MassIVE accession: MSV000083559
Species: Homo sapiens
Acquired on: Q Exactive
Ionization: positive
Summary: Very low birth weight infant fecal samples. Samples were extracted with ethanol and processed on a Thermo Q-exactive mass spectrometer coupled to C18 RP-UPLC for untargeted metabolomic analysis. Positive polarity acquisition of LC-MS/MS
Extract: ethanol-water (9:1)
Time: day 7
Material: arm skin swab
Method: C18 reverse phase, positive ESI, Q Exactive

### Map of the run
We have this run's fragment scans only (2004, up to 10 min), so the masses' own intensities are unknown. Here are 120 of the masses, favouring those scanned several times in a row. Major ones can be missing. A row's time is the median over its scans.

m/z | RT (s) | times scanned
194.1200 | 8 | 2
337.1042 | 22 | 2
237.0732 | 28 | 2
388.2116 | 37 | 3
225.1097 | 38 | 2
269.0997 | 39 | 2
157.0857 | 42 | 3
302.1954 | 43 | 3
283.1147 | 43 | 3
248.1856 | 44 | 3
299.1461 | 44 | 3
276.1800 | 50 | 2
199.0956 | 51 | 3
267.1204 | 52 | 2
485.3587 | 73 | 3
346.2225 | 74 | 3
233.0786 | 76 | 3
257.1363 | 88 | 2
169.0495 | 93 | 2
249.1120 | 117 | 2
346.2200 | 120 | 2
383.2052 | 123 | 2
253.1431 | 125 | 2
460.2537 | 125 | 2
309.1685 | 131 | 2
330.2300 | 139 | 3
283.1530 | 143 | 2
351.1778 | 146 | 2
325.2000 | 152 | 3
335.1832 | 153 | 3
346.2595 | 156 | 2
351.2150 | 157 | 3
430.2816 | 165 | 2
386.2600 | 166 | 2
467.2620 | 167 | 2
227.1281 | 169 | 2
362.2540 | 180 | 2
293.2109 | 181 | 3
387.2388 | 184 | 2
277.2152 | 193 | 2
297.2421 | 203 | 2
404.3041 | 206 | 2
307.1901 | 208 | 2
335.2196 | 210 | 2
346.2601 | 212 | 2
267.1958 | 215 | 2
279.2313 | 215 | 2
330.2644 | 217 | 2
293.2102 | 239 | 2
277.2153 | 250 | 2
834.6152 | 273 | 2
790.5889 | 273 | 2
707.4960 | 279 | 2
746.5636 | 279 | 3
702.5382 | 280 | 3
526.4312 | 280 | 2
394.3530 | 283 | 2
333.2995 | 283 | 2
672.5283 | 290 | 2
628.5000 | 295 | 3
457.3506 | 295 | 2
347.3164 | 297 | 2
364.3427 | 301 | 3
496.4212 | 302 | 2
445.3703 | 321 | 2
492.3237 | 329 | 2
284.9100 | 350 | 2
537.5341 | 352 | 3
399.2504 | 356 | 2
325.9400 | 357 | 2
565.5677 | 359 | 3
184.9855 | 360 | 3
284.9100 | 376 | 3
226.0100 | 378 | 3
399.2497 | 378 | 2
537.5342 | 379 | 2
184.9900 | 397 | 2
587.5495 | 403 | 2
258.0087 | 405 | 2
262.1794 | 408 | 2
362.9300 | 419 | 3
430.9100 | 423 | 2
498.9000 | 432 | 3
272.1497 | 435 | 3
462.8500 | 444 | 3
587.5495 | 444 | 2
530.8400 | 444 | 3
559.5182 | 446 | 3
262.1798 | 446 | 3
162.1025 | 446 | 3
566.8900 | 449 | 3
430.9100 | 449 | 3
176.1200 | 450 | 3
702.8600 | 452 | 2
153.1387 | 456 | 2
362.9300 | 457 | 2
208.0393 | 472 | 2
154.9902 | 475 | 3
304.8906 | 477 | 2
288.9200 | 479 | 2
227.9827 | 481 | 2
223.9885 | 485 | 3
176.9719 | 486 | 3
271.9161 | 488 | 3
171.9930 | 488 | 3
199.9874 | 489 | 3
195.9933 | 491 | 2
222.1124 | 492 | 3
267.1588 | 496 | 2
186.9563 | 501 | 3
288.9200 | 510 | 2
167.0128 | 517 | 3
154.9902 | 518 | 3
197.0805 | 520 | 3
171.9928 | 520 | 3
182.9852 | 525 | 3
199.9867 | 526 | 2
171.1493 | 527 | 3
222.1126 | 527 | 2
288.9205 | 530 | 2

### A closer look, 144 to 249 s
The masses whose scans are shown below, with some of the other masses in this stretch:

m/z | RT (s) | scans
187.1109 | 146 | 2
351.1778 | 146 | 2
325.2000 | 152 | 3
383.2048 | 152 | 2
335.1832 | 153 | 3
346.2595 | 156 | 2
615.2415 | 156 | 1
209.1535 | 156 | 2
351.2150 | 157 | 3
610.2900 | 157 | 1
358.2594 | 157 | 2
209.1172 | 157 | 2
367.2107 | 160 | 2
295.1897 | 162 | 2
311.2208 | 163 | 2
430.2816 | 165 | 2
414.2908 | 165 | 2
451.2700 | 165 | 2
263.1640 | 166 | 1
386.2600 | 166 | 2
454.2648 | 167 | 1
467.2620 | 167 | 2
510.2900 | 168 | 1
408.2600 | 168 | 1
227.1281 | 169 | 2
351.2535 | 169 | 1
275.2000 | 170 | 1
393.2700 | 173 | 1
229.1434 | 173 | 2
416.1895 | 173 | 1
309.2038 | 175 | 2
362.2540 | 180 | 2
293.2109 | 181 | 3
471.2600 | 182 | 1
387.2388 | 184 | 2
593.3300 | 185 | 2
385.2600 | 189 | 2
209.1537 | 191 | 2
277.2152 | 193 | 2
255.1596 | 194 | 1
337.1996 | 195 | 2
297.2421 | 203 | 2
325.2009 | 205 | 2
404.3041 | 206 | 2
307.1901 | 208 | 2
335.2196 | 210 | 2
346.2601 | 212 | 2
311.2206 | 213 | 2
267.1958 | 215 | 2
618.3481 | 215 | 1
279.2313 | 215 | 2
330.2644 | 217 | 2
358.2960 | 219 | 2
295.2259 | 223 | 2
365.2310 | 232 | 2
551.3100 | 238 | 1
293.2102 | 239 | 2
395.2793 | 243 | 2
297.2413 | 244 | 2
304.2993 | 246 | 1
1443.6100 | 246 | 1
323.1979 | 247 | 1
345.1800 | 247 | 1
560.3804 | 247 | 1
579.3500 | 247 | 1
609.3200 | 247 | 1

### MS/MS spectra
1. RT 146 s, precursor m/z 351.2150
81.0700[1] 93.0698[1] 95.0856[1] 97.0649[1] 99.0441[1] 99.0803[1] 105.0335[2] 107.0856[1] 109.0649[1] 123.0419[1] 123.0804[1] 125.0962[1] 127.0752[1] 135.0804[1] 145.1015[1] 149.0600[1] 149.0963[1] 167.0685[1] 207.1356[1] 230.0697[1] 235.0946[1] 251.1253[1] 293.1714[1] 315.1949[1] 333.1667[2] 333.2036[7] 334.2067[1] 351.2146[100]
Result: Best ion formula, uncertain: C18H32NaO5+. Confidence 0.63.
Fragment ions:
m/z 81.0700 C6H9+
m/z 93.0698 C7H9+
m/z 95.0856 C7H11+
m/z 97.0649 C6H9O+
m/z 99.0441 C5H7O2+
m/z 99.0803 C6H11O+
m/z 105.0335 C7H5O+
m/z 107.0856 C8H11+
m/z 109.0649 C7H9O+
m/z 123.0419 C5H8NaO2+
m/z 123.0804 C8H11O+
m/z 125.0962 C8H13O+
m/z 127.0752 C7H11O2+
m/z 135.0804 C9H11O+
m/z 145.1015 C11H13+
m/z 149.0600 C9H9O2+
m/z 149.0963 C10H13O+
m/z 167.0685 C7H12NaO3+
m/z 207.1356 C11H20NaO2+
m/z 235.0946 C11H16NaO4+
m/z 251.1253 C12H20NaO4+
m/z 293.1714 C15H26NaO4+ (C3H6O lost)
m/z 333.2036 C18H30NaO4+ (H2O lost)
m/z 351.2146 C18H32NaO5+ precursor

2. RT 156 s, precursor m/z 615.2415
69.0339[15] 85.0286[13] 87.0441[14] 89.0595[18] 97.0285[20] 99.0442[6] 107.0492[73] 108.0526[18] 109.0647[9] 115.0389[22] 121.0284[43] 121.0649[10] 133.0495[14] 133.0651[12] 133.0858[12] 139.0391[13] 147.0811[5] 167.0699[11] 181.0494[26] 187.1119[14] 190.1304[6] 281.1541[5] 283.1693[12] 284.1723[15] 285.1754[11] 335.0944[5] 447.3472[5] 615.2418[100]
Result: C30H40NaO12+; most likely C30H40O12 as [M+Na]+. No structure assigned. Confidence 0.91.
Fragment ions:
m/z 69.0339 C4H5O+
m/z 85.0286 C4H5O2+
m/z 87.0441 C4H7O2+
m/z 89.0595 C4H9O2+
m/z 97.0285 C5H5O2+
m/z 99.0442 C5H7O2+
m/z 107.0492 C7H7O+
m/z 109.0647 C7H9O+
m/z 115.0389 C5H7O3+
m/z 121.0284 C7H5O2+
m/z 121.0649 C8H9O+
m/z 133.0495 C5H9O4+
m/z 133.0651 C9H9O+
m/z 133.0858 C6H13O3+
m/z 139.0391 C7H7O3+
m/z 147.0811 C10H11O+
m/z 167.0699 C9H11O3+
m/z 181.0494 C9H9O4+
m/z 187.1119 C13H15O+
m/z 281.1541 C19H21O2+
m/z 283.1693 C19H23O2+
m/z 335.0944 C11H20NaO10+
m/z 615.2418 C30H40NaO12+ precursor

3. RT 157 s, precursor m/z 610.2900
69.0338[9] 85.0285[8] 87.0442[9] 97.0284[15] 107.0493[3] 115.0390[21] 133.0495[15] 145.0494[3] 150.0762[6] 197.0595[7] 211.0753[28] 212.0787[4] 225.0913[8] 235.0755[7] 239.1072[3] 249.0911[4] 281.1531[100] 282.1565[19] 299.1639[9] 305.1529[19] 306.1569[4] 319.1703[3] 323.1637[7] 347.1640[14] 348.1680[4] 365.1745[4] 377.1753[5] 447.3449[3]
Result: Appears at about the same time as scan 2, and the two masses fit one molecule, C30H40O12, as [M+Na]+ there and [M+NH4]+ here. [M+NH4]+ of C30H40O12; a weak lead is Aceroside III, OCC1(O)COC(OCC2OC(OC3CCCCc4ccc(O)c(c4)Oc4ccc(cc4)CC3)C(O)C(O)C2O)C1O or something close to it. Confidence 0.52.
Chance of each structure for C30H40O12 [M+NH4]+:
Aceroside III, OCC1(O)COC(OCC2OC(OC3CCCCc4ccc(O)c(c4)Oc4ccc(cc4)CC3)C(O)C(O)C2O)C1O, p=0.34
OCC1(O)COC(OCC2OC(OC3CCCCc4ccc(O)c(c4)Oc4cccc(c4)CC3)C(O)C(O)C2O)C1O, p=0.13
other, p=0.53
Fragment ions:
m/z 69.0338 C4H5O+
m/z 85.0285 C4H5O2+
m/z 87.0442 C4H7O2+
m/z 97.0284 C5H5O2+
m/z 115.0390 C5H7O3+
m/z 133.0495 C5H9O4+
m/z 150.0762 C5H12NO4+
m/z 197.0595 C13H9O2+
m/z 211.0753 C14H11O2+
m/z 225.0913 C15H13O2+
m/z 235.0755 C16H11O2+
m/z 281.1531 C19H21O2+
m/z 299.1639 C19H23O3+
m/z 305.1529 C21H21O2+
m/z 323.1637 C21H23O3+

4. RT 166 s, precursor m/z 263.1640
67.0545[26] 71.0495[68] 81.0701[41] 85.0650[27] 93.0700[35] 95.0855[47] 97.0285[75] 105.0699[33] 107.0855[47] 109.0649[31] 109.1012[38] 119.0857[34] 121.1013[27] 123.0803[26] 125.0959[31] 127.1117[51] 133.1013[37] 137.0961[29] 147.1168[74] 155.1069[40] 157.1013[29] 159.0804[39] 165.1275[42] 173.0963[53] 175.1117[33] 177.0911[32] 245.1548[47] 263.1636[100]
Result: The ion is C16H23O3+. Confidence 1.00.
Fragment ions:
m/z 67.0545 C5H7+
m/z 71.0495 C4H7O+
m/z 81.0701 C6H9+
m/z 85.0650 C5H9O+
m/z 93.0700 C7H9+
m/z 95.0855 C7H11+
m/z 97.0285 C5H5O2+
m/z 105.0699 C8H9+
m/z 107.0855 C8H11+
m/z 109.0649 C7H9O+
m/z 109.1012 C8H13+
m/z 119.0857 C9H11+
m/z 123.0803 C8H11O+
m/z 125.0959 C8H13O+
m/z 127.1117 C8H15O+
m/z 133.1013 C10H13+
m/z 137.0961 C9H13O+
m/z 147.1168 C11H15+
m/z 155.1069 C9H15O2+
m/z 157.1013 C12H13+
m/z 159.0804 C11H11O+
m/z 165.1275 C11H17O+ (C5H6O2 lost)
m/z 173.0963 C12H13O+ (C4H10O2 lost)
m/z 175.1117 C12H15O+ (C4H8O2 lost)
m/z 177.0911 C11H13O2+ (C5H10O lost)
m/z 245.1548 C16H21O2+ (H2O lost)
m/z 263.1636 C16H23O3+ precursor

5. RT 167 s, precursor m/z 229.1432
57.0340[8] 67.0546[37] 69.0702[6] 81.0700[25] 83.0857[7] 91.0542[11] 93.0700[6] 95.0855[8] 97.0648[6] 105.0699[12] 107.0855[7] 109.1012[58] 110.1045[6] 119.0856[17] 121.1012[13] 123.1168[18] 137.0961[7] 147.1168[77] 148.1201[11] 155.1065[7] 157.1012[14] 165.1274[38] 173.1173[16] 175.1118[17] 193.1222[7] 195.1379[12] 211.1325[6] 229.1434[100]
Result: C12H20O4, [M+H]+: FA 12:2;O2 or an isomer (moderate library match). (fatty acid).
Fragment ions:
m/z 57.0340 C3H5O+
m/z 67.0546 C5H7+
m/z 69.0702 C5H9+
m/z 81.0700 C6H9+
m/z 83.0857 C6H11+
m/z 91.0542 C7H7+
m/z 93.0700 C7H9+
m/z 95.0855 C7H11+
m/z 97.0648 C6H9O+
m/z 105.0699 C8H9+
m/z 107.0855 C8H11+
m/z 109.1012 C8H13+
m/z 119.0856 C9H11+
m/z 123.1168 C9H15+
m/z 147.1168 C11H15+
m/z 157.1012 C12H13+
m/z 165.1274 C11H17O+ (CH2O2 + H2O lost)
m/z 175.1118 C12H15O+ (3 H2O lost)
m/z 193.1222 C12H17O2+ (2 H2O lost)
m/z 229.1434 C12H21O4+ precursor

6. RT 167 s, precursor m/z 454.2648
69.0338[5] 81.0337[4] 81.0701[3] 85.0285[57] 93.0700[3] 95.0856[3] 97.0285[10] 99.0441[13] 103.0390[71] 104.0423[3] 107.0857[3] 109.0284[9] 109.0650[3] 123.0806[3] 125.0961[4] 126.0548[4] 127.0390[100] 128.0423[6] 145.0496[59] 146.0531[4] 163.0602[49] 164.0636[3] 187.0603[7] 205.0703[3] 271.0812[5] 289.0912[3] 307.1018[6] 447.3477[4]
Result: C20H40NO10+; most likely C20H36O10 as [M+NH4]+. No structure assigned. Confidence 0.98. Class: Saccharolipids.
Chance of each structure for C20H36O10 [M+NH4]+:
CCCCCC(CC)OC1OC(COC(=O)CC(C)(O)CC(=O)O)C(O)C(O)C1O, p=0.16
CCCCCCCCOC1OC(COC(=O)CC(C)(O)CC(=O)O)C(O)C(O)C1O (in silico), p=0.03
other, p=0.81
Fragment ions:
m/z 69.0338 C4H5O+
m/z 85.0285 C4H5O2+
m/z 97.0285 C5H5O2+
m/z 99.0441 C5H7O2+
m/z 103.0390 C4H7O3+
m/z 109.0284 C6H5O2+
m/z 125.0961 C8H13O+
m/z 127.0390 C6H7O3+
m/z 145.0496 C6H9O4+
m/z 163.0602 C6H11O5+
m/z 187.0603 C8H11O5+

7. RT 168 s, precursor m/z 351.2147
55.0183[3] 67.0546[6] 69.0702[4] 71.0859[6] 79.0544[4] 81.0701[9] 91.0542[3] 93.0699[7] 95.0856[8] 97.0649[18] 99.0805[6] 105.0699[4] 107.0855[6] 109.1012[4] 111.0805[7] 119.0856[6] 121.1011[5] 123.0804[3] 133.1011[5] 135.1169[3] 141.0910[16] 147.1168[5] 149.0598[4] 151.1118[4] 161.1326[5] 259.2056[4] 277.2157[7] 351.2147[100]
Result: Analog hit: FA 18:3;O2 | [M+H-H2O]+ | delta +58.0055 | +C2H2O2. Ion formula C20H31O5+. The formula is firmer than the structure.
Fragment ions:
m/z 55.0183 C3H3O+
m/z 67.0546 C5H7+
m/z 69.0702 C5H9+
m/z 79.0544 C6H7+
m/z 81.0701 C6H9+
m/z 91.0542 C7H7+
m/z 93.0699 C7H9+
m/z 95.0856 C7H11+
m/z 97.0649 C6H9O+
m/z 105.0699 C8H9+
m/z 107.0855 C8H11+
m/z 109.1012 C8H13+
m/z 111.0805 C7H11O+
m/z 119.0856 C9H11+
m/z 123.0804 C8H11O+
m/z 133.1011 C10H13+
m/z 135.1169 C10H15+
m/z 141.0910 C8H13O2+
m/z 147.1168 C11H15+
m/z 149.0598 C9H9O2+
m/z 151.1118 C10H15O+
m/z 351.2147 C20H31O5+ precursor

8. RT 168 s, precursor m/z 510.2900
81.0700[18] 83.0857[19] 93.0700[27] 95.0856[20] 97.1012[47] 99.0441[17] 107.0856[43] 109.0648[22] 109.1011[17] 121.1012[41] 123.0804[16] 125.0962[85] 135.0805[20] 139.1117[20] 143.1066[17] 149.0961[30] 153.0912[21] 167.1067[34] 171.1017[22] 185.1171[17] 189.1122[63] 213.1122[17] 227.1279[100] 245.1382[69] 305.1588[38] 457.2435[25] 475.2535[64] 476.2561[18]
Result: C23H44NO11+; most likely C23H40O11 as [M+NH4]+. No structure assigned. Confidence 1.00.
Fragment ions:
m/z 81.0700 C6H9+
m/z 83.0857 C6H11+
m/z 93.0700 C7H9+
m/z 95.0856 C7H11+
m/z 97.1012 C7H13+
m/z 99.0441 C5H7O2+
m/z 107.0856 C8H11+
m/z 109.0648 C7H9O+
m/z 109.1011 C8H13+
m/z 123.0804 C8H11O+
m/z 125.0962 C8H13O+
m/z 135.0805 C9H11O+
m/z 139.1117 C9H15O+
m/z 143.1066 C8H15O2+
m/z 149.0961 C10H13O+
m/z 153.0912 C9H13O2+
m/z 167.1067 C10H15O2+
m/z 171.1017 C9H15O3+
m/z 185.1171 C10H17O3+
m/z 189.1122 C9H17O4+
m/z 213.1122 C11H17O4+
m/z 227.1279 C12H19O4+
m/z 245.1382 C12H21O5+
m/z 305.1588 C14H25O7+
m/z 457.2435 C23H37O9+ (2 H2O + NH3 lost)
m/z 475.2535 C23H39O10+ (H2O + NH3 lost)

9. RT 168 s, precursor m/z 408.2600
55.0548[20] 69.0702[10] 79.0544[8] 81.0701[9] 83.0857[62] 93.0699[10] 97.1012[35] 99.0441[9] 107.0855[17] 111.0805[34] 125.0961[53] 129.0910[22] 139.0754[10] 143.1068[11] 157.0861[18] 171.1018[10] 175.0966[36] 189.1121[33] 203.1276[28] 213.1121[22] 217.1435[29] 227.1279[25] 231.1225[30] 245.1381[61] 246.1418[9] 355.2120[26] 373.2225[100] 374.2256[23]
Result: C19H38NO8+; most likely C19H34O8 as [M+NH4]+. No structure assigned. Confidence 0.99.
Fragment ions:
m/z 55.0548 C4H7+
m/z 69.0702 C5H9+
m/z 79.0544 C6H7+
m/z 81.0701 C6H9+
m/z 83.0857 C6H11+
m/z 93.0699 C7H9+
m/z 97.1012 C7H13+
m/z 99.0441 C5H7O2+
m/z 107.0855 C8H11+
m/z 111.0805 C7H11O+
m/z 125.0961 C8H13O+
m/z 129.0910 C7H13O2+
m/z 139.0754 C8H11O2+
m/z 143.1068 C8H15O2+
m/z 157.0861 C8H13O3+
m/z 171.1018 C9H15O3+
m/z 175.0966 C8H15O4+
m/z 189.1121 C9H17O4+
m/z 203.1276 C10H19O4+
m/z 213.1121 C11H17O4+
m/z 217.1435 C11H21O4+
m/z 231.1225 C11H19O5+
m/z 245.1381 C12H21O5+
m/z 355.2120 C19H31O6+ (2 H2O + NH3 lost)
m/z 373.2225 C19H33O7+ (H2O + NH3 lost)

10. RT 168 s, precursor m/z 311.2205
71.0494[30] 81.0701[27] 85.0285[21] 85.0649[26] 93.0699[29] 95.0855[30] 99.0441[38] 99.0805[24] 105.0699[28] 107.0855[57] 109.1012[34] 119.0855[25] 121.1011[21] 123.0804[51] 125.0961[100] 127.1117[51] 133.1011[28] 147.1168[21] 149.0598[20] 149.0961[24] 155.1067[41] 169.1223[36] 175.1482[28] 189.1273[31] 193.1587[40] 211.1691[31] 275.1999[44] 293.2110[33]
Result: The ion is C18H31O4+. Confidence 1.00.
Fragment ions:
m/z 71.0494 C4H7O+
m/z 81.0701 C6H9+
m/z 85.0285 C4H5O2+
m/z 85.0649 C5H9O+
m/z 93.0699 C7H9+
m/z 95.0855 C7H11+
m/z 99.0441 C5H7O2+
m/z 99.0805 C6H11O+
m/z 105.0699 C8H9+
m/z 107.0855 C8H11+
m/z 109.1012 C8H13+
m/z 119.0855 C9H11+
m/z 123.0804 C8H11O+
m/z 125.0961 C8H13O+
m/z 127.1117 C8H15O+
m/z 133.1011 C10H13+
m/z 147.1168 C11H15+
m/z 149.0598 C9H9O2+
m/z 149.0961 C10H13O+
m/z 155.1067 C9H15O2+
m/z 169.1223 C10H17O2+
m/z 175.1482 C13H19+
m/z 193.1587 C13H21O+
m/z 211.1691 C13H23O2+
m/z 275.1999 C18H27O2+ (2 H2O lost)
m/z 293.2110 C18H29O3+ (H2O lost)

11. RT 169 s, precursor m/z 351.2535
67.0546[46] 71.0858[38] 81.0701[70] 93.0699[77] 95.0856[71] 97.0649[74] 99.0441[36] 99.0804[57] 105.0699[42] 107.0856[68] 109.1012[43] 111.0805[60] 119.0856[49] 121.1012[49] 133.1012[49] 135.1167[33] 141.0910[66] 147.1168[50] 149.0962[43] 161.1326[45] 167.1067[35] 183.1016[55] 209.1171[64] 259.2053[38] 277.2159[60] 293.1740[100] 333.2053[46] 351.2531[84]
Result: The ion is C21H35O4+. Confidence 0.99.
Fragment ions:
m/z 67.0546 C5H7+
m/z 71.0858 C5H11+
m/z 81.0701 C6H9+
m/z 93.0699 C7H9+
m/z 95.0856 C7H11+
m/z 97.0649 C6H9O+
m/z 99.0441 C5H7O2+
m/z 99.0804 C6H11O+
m/z 105.0699 C8H9+
m/z 107.0856 C8H11+
m/z 109.1012 C8H13+
m/z 111.0805 C7H11O+
m/z 119.0856 C9H11+
m/z 133.1012 C10H13+
m/z 135.1167 C10H15+
m/z 141.0910 C8H13O2+
m/z 147.1168 C11H15+
m/z 149.0962 C10H13O+
m/z 161.1326 C12H17+
m/z 167.1067 C10H15O2+
m/z 183.1016 C10H15O3+
m/z 209.1171 C12H17O3+
m/z 259.2053 C18H27O+ (C3H8O3 lost)
m/z 277.2159 C18H29O2+ (C3H6O2 lost)
m/z 293.1740 C17H25O4+ (C4H10 lost)
m/z 351.2531 C21H35O4+ precursor

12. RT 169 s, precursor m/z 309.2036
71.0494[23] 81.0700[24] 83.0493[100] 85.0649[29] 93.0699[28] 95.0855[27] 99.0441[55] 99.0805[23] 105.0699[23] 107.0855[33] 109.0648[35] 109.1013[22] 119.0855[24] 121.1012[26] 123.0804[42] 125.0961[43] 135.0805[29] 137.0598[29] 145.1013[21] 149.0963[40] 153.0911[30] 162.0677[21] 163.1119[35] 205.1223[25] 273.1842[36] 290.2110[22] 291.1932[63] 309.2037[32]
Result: The ion is C18H29O4+. Confidence 0.99.
Fragment ions:
m/z 71.0494 C4H7O+
m/z 81.0700 C6H9+
m/z 83.0493 C5H7O+
m/z 85.0649 C5H9O+
m/z 93.0699 C7H9+
m/z 95.0855 C7H11+
m/z 99.0441 C5H7O2+
m/z 99.0805 C6H11O+
m/z 105.0699 C8H9+
m/z 107.0855 C8H11+
m/z 109.0648 C7H9O+
m/z 109.1013 C8H13+
m/z 119.0855 C9H11+
m/z 123.0804 C8H11O+
m/z 125.0961 C8H13O+
m/z 135.0805 C9H11O+
m/z 137.0598 C8H9O2+
m/z 145.1013 C11H13+
m/z 149.0963 C10H13O+
m/z 153.0911 C9H13O2+
m/z 162.0677 C10H10O2+•
m/z 163.1119 C11H15O+
m/z 205.1223 C13H17O2+
m/z 273.1842 C18H25O2+ (2 H2O lost)
m/z 309.2037 C18H29O4+ precursor

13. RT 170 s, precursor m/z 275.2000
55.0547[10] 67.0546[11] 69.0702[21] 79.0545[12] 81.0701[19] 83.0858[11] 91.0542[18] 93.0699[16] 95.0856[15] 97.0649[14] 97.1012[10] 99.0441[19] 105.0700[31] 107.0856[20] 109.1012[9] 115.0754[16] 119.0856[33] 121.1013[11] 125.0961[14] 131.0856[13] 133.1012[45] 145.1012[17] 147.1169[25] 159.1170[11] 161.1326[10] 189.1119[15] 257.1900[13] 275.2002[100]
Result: The ion is C18H27O2+. Confidence 1.00. Class: Fatty Acyls.
Fragment ions:
m/z 55.0547 C4H7+
m/z 67.0546 C5H7+
m/z 69.0702 C5H9+
m/z 79.0545 C6H7+
m/z 81.0701 C6H9+
m/z 83.0858 C6H11+
m/z 91.0542 C7H7+
m/z 93.0699 C7H9+
m/z 95.0856 C7H11+
m/z 97.0649 C6H9O+
m/z 97.1012 C7H13+
m/z 99.0441 C5H7O2+
m/z 105.0700 C8H9+
m/z 107.0856 C8H11+
m/z 109.1012 C8H13+
m/z 115.0754 C6H11O2+
m/z 119.0856 C9H11+
m/z 125.0961 C8H13O+
m/z 131.0856 C10H11+
m/z 133.1012 C10H13+
m/z 145.1012 C11H13+
m/z 147.1169 C11H15+
m/z 159.1170 C12H15+
m/z 161.1326 C12H17+
m/z 257.1900 C18H25O+ (H2O lost)
m/z 275.2002 C18H27O2+ precursor

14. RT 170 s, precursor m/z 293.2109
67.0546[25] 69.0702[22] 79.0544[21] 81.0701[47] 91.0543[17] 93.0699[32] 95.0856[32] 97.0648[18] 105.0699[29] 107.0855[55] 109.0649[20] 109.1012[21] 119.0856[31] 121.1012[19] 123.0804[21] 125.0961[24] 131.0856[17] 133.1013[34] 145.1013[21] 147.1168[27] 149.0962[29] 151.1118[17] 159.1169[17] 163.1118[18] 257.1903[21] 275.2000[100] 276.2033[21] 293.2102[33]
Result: The ion is C18H29O3+. Confidence 1.00. Class: Fatty Acyls.
Fragment ions:
m/z 67.0546 C5H7+
m/z 69.0702 C5H9+
m/z 79.0544 C6H7+
m/z 81.0701 C6H9+
m/z 91.0543 C7H7+
m/z 93.0699 C7H9+
m/z 95.0856 C7H11+
m/z 97.0648 C6H9O+
m/z 105.0699 C8H9+
m/z 107.0855 C8H11+
m/z 109.0649 C7H9O+
m/z 109.1012 C8H13+
m/z 119.0856 C9H11+
m/z 123.0804 C8H11O+
m/z 125.0961 C8H13O+
m/z 131.0856 C10H11+
m/z 133.1013 C10H13+
m/z 145.1013 C11H13+
m/z 147.1168 C11H15+
m/z 149.0962 C10H13O+
m/z 151.1118 C10H15O+
m/z 159.1169 C12H15+
m/z 163.1118 C11H15O+
m/z 257.1903 C18H25O+ (2 H2O lost)
m/z 275.2000 C18H27O2+ (H2O lost)
m/z 293.2102 C18H29O3+ precursor

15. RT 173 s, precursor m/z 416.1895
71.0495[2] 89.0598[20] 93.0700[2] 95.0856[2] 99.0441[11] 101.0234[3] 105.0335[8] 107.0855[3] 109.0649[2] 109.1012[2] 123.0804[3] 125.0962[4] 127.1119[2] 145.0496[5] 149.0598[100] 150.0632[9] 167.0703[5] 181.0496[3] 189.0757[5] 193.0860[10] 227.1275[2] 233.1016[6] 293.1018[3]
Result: C19H30NO9+; most likely C19H26O9 as [M+NH4]+. No structure assigned. Confidence 0.95. Class: Benzene and substituted derivatives.
Chance of each structure for C19H26O9 [M+NH4]+:
O=C(CCC(=O)OCCOCCOC(=O)c1ccccc1)OCCOCCO (in silico), p=0.21
other, p=0.79
Fragment ions:
m/z 89.0598 C4H9O2+
m/z 99.0441 C5H7O2+
m/z 105.0335 C7H5O+
m/z 125.0962 C8H13O+
m/z 145.0496 C6H9O4+
m/z 149.0598 C9H9O2+
m/z 167.0703 C9H11O3+
m/z 189.0757 C8H13O5+
m/z 193.0860 C11H13O3+
m/z 233.1016 C10H17O6+

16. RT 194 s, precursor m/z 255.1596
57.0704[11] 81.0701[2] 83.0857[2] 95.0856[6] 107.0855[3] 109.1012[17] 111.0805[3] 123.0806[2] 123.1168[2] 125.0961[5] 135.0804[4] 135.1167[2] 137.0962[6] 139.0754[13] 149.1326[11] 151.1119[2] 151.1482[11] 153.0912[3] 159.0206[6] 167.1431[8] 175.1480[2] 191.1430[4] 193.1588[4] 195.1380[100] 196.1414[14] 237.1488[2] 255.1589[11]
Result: C14H23O4+; most likely C14H22O4 as [M+H]+. No structure assigned. Confidence 0.90.
Fragment ions:
m/z 57.0704 C4H9+
m/z 95.0856 C7H11+
m/z 109.1012 C8H13+
m/z 125.0961 C8H13O+
m/z 137.0962 C9H13O+
m/z 139.0754 C8H11O2+
m/z 149.1326 C11H17+
m/z 151.1482 C11H19+
m/z 167.1431 C11H19O+ (C3H4O3 lost)
m/z 191.1430 C13H19O+ (CH2O2 + H2O lost)
m/z 195.1380 C12H19O2+ (C2H4O2 lost)
m/z 255.1589 C14H23O4+ precursor

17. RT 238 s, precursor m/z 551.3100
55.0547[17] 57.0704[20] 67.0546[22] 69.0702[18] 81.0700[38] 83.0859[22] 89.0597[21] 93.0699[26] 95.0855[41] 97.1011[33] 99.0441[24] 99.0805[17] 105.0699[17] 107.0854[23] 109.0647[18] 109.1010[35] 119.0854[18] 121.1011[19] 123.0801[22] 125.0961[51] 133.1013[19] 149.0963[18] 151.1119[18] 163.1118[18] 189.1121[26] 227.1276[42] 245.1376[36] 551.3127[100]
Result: Low-mass fragments fit 133.1013 C10H13+, 119.0854 C9H11+, 109.1010 C8H13+, 107.0854 C8H11+, 105.0699 C8H9+, 97.1011 C7H13+, 95.0855 C7H11+, 93.0699 C7H9+, 89.0597 C4H9O2+, 83.0859 C6H11+, 81.0700 C6H9+, 69.0702 C5H9+, 67.0546 C5H7+, 57.0704 C4H9+, 55.0547 C4H7+. Commonly read as 89.0597 (polyethylene glycol unit), though other structures fit.

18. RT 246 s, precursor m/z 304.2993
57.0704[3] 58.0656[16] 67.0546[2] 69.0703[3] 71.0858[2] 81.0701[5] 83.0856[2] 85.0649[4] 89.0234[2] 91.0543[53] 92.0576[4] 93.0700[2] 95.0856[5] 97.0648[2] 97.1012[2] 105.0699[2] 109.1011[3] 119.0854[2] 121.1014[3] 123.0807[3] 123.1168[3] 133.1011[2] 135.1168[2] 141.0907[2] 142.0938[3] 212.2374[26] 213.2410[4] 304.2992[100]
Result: Likely Benzododecinium, CCCCCCCCCCCC[N+](C)(C)Cc1ccccc1 or a close isomer (C21H38N, [M]+). Confidence 0.87. Class: Benzene and substituted derivatives.
Chance of each structure for C21H38N [M]+:
Benzododecinium, CCCCCCCCCCCC[N+](C)(C)Cc1ccccc1, p=0.50
other, p=0.50
Fragment ions:
m/z 57.0704 C4H9+
m/z 58.0656 C3H8N+
m/z 69.0703 C5H9+
m/z 71.0858 C5H11+
m/z 81.0701 C6H9+
m/z 91.0543 C7H7+
m/z 93.0700 C7H9+
m/z 95.0856 C7H11+
m/z 109.1011 C8H13+
m/z 119.0854 C9H11+
m/z 123.1168 C9H15+
m/z 212.2374 C14H30N+ (C7H8 lost)
m/z 304.2992 C21H38N+ precursor

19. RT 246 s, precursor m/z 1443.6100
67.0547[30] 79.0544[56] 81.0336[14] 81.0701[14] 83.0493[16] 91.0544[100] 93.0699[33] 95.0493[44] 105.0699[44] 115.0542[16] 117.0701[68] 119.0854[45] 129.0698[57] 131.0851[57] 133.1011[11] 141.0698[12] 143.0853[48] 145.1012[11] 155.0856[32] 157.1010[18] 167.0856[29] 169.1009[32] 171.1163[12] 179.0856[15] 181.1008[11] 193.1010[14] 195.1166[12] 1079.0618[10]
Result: Low-mass fragments fit 169.1009 C13H13+, 157.1010 C12H13+, 155.0856 C12H11+, 145.1012 C11H13+, 143.0853 C11H11+, 141.0698 C11H9+, 133.1011 C10H13+, 131.0851 C10H11+, 129.0698 C10H9+, 119.0854 C9H11+, 117.0701 C9H9+, 115.0542 C9H7+, 105.0699 C8H9+, 93.0699 C7H9+, 91.0544 C7H7+, 81.0701 C6H9+, 79.0544 C6H7+, 67.0547 C5H7+. Commonly read as 91.0544 (benzyl or tropylium), though other structures fit.

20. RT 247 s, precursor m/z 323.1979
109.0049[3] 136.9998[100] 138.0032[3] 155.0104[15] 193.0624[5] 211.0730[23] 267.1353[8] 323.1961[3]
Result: [M+H]+ of C15H31O5P, probably butyl 3-dibutoxyphosphorylpropanoate, CCCCOC(=O)CCP(=O)(OCCCC)OCCCC. Confidence 0.73. Class: Organic phosphonic acids and derivatives.
Chance of each structure for C15H31O5P [M+H]+:
butyl 3-dibutoxyphosphorylpropanoate, CCCCOC(=O)CCP(=O)(OCCCC)OCCCC, p=0.73
other, p=0.27
Fragment ions:
m/z 136.9998 C3H6O4P+
m/z 155.0104 C3H8O5P+
m/z 193.0624 C7H14O4P+
m/z 211.0730 C7H16O5P+
m/z 267.1353 C11H24O5P+ (C4H8 lost)
m/z 323.1961 C15H32O5P+ precursor

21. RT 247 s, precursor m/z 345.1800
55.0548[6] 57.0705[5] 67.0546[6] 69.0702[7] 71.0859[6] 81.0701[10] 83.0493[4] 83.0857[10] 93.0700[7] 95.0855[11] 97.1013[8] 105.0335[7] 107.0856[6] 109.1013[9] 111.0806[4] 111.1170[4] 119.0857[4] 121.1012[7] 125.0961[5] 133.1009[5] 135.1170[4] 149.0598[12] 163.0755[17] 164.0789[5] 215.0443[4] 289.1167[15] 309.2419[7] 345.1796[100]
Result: Comes out with scan 20, and together they fit one molecule, C15H31O5P, as [M+H]+ there and [M+Na]+ here. [M+Na]+ of C15H31O5P; best candidate, uncertain: butyl 3-dibutoxyphosphorylpropanoate, CCCCOC(=O)CCP(=O)(OCCCC)OCCCC. Confidence 0.68. Class: Organic phosphonic acids and derivatives. Another ion of the same compound would help confirm this.
Fragment ions:
m/z 55.0548 C4H7+
m/z 57.0705 C4H9+
m/z 67.0546 C5H7+
m/z 69.0702 C5H9+
m/z 71.0859 C5H11+
m/z 81.0701 C6H9+
m/z 83.0493 C5H7O+
m/z 83.0857 C6H11+
m/z 93.0700 C7H9+
m/z 95.0855 C7H11+
m/z 97.1013 C7H13+
m/z 105.0335 C7H5O+
m/z 107.0856 C8H11+
m/z 109.1013 C8H13+
m/z 111.0806 C7H11O+
m/z 111.1170 C8H15+
m/z 119.0857 C9H11+
m/z 125.0961 C8H13O+
m/z 133.1009 C10H13+
m/z 135.1170 C10H15+
m/z 149.0598 C9H9O2+
m/z 163.0755 C10H11O2+
m/z 215.0443 C7H13NaO4P+
m/z 289.1167 C11H23NaO5P+ (C4H8 lost)
m/z 345.1796 C15H31NaO5P+ precursor

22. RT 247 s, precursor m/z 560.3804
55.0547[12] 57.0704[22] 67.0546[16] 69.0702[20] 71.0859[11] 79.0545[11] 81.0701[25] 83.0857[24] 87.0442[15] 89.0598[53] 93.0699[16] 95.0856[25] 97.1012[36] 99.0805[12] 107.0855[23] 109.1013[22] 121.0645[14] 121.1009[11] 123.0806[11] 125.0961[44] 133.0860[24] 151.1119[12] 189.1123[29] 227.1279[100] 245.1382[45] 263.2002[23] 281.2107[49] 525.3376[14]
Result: C29H54NO9+; most likely C29H50O9 as [M+NH4]+. No structure assigned. This scan alone may not settle the call. Confidence 0.71.
Fragment ions:
m/z 55.0547 C4H7+
m/z 57.0704 C4H9+
m/z 67.0546 C5H7+
m/z 69.0702 C5H9+
m/z 71.0859 C5H11+
m/z 79.0545 C6H7+
m/z 81.0701 C6H9+
m/z 83.0857 C6H11+
m/z 87.0442 C4H7O2+
m/z 89.0598 C4H9O2+
m/z 93.0699 C7H9+
m/z 95.0856 C7H11+
m/z 97.1012 C7H13+
m/z 99.0805 C6H11O+
m/z 107.0855 C8H11+
m/z 109.1013 C8H13+
m/z 121.0645 C8H9O+
m/z 123.0806 C8H11O+
m/z 125.0961 C8H13O+
m/z 133.0860 C6H13O3+
m/z 151.1119 C10H15O+
m/z 189.1123 C9H17O4+
m/z 227.1279 C12H19O4+
m/z 245.1382 C12H21O5+
m/z 263.2002 C17H27O2+
m/z 281.2107 C17H29O3+

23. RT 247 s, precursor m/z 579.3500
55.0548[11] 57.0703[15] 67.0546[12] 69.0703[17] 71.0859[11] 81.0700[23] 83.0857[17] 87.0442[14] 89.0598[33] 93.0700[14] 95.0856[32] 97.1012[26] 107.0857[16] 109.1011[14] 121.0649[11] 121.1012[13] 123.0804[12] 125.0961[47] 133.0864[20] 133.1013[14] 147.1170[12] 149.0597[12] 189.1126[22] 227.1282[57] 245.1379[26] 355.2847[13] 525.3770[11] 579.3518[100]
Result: Best ion formula, uncertain: C30H52NaO9+. Another ion of the same compound would help confirm this. Confidence 0.73.
Fragment ions:
m/z 55.0548 C4H7+
m/z 57.0703 C4H9+
m/z 67.0546 C5H7+
m/z 69.0703 C5H9+
m/z 71.0859 C5H11+
m/z 81.0700 C6H9+
m/z 83.0857 C6H11+
m/z 87.0442 C4H7O2+
m/z 89.0598 C4H9O2+
m/z 93.0700 C7H9+
m/z 95.0856 C7H11+
m/z 97.1012 C7H13+
m/z 107.0857 C8H11+
m/z 109.1011 C8H13+
m/z 121.0649 C8H9O+
m/z 123.0804 C8H11O+
m/z 125.0961 C8H13O+
m/z 133.0864 C6H13O3+
m/z 133.1013 C10H13+
m/z 147.1170 C11H15+
m/z 149.0597 C9H9O2+
m/z 189.1126 C9H17O4+
m/z 227.1282 C12H19O4+
m/z 245.1379 C12H21O5+
m/z 355.2847 C21H39O4+
m/z 579.3518 C30H52NaO9+ precursor

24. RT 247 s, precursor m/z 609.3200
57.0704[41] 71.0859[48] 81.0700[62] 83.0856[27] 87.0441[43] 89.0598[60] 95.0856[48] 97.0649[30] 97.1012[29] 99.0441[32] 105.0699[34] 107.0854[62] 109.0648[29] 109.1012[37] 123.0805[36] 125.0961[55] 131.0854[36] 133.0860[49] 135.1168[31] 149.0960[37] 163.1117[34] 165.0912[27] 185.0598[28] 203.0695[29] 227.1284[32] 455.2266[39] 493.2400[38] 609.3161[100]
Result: Low-mass fragments fit 135.1168 C10H15+, 131.0854 C10H11+, 109.1012 C8H13+, 107.0854 C8H11+, 105.0699 C8H9+, 97.1012 C7H13+, 95.0856 C7H11+, 89.0598 C4H9O2+, 87.0441 C4H7O2+, 83.0856 C6H11+, 81.0700 C6H9+, 71.0859 C5H11+, 57.0704 C4H9+. Commonly read as 89.0598 (polyethylene glycol unit), though other structures fit. Ranked ion formulas (unconfirmed): C32H50O9P+, score 0.16.

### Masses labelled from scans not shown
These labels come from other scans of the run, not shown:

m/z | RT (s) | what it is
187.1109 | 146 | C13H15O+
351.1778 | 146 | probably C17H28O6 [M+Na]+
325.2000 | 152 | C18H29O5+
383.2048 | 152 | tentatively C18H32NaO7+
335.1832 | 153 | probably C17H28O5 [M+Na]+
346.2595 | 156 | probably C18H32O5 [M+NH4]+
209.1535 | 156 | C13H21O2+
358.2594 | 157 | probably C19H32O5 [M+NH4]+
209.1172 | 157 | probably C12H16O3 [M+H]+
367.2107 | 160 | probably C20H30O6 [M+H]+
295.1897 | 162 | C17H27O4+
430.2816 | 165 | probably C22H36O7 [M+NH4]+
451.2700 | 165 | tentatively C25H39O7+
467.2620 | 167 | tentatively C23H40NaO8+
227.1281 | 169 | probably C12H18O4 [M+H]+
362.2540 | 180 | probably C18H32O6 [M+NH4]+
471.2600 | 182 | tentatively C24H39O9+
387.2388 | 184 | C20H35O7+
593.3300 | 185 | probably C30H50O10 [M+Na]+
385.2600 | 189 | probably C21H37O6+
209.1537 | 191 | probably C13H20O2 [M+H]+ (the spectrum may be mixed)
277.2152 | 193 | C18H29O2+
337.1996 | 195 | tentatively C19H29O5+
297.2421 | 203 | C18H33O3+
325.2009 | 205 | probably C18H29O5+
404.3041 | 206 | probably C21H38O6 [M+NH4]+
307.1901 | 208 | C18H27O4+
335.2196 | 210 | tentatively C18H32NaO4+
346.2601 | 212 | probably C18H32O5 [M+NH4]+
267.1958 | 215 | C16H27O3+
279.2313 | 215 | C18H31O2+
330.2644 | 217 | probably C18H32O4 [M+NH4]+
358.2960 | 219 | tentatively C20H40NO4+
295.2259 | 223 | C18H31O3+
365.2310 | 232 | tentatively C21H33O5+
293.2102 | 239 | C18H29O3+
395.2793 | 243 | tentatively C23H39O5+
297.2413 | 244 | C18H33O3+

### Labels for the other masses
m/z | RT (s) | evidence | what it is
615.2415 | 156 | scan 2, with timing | probably [M+Na]+ of the molecule that gives 610.2900 (tentatively Aceroside III or an isomer)
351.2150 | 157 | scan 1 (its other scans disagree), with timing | probably [M+Na]+ of the molecule that gives 346.2595 (C18H32O5)
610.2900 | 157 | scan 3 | tentatively Aceroside III or an isomer, C30H40O12 [M+NH4]+
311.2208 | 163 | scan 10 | C18H31O4+
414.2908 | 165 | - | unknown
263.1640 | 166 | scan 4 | C16H23O3+
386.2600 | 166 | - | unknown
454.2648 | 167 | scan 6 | probably C20H36O10 [M+NH4]+
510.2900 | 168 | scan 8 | probably C23H40O11 [M+NH4]+
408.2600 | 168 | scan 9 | probably C19H34O8 [M+NH4]+
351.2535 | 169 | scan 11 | C21H35O4+
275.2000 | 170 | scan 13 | C18H27O2+
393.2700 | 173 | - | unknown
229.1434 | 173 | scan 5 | tentatively FA 12:2;O2 or an isomer, C12H20O4 [M+H]+
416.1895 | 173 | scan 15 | probably C19H26O9 [M+NH4]+
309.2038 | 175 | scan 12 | C18H29O4+
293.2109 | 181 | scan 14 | C18H29O3+
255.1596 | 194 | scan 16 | probably C14H22O4 [M+H]+
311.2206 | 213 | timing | probably [M+H-H2O]+ of the molecule that gives 346.2601 (C18H32O5)
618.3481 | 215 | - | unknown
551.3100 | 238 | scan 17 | unknown
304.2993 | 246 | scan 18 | likely Benzododecinium or an isomer, C21H38N [M]+, usually a lab contaminant
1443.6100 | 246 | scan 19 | unknown
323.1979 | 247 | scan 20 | likely butyl 3-dibutoxyphosphorylpropanoate, C15H31O5P [M+H]+, usually a lab contaminant
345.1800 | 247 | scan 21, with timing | probably [M+Na]+ of the molecule that gives 323.1979 (likely butyl 3-dibutoxyphosphorylpropanoate), usually a lab contaminant
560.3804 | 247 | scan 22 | probably C29H50O9 [M+NH4]+
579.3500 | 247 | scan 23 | tentatively C30H52NaO9+
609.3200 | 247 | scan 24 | unknown

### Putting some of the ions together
- At 156 s, 2 masses probably come from one molecule, C18H32O5: 346.2595 [M+NH4]+ and 351.2150 [M+Na]+.
- At 157 s, 2 masses probably come from one molecule, tentatively Aceroside III or an isomer (C30H40O12): 610.2900 [M+NH4]+ and 615.2415 [M+Na]+.
- At 212 s, 2 masses probably come from one molecule, C18H32O5: 346.2601 [M+NH4]+ and 311.2206 [M+H-H2O]+.
- At 247 s, 2 masses probably come from one molecule, likely butyl 3-dibutoxyphosphorylpropanoate (C15H31O5P), usually a lab contaminant: 323.1979 [M+H]+ and 345.1800 [M+Na]+.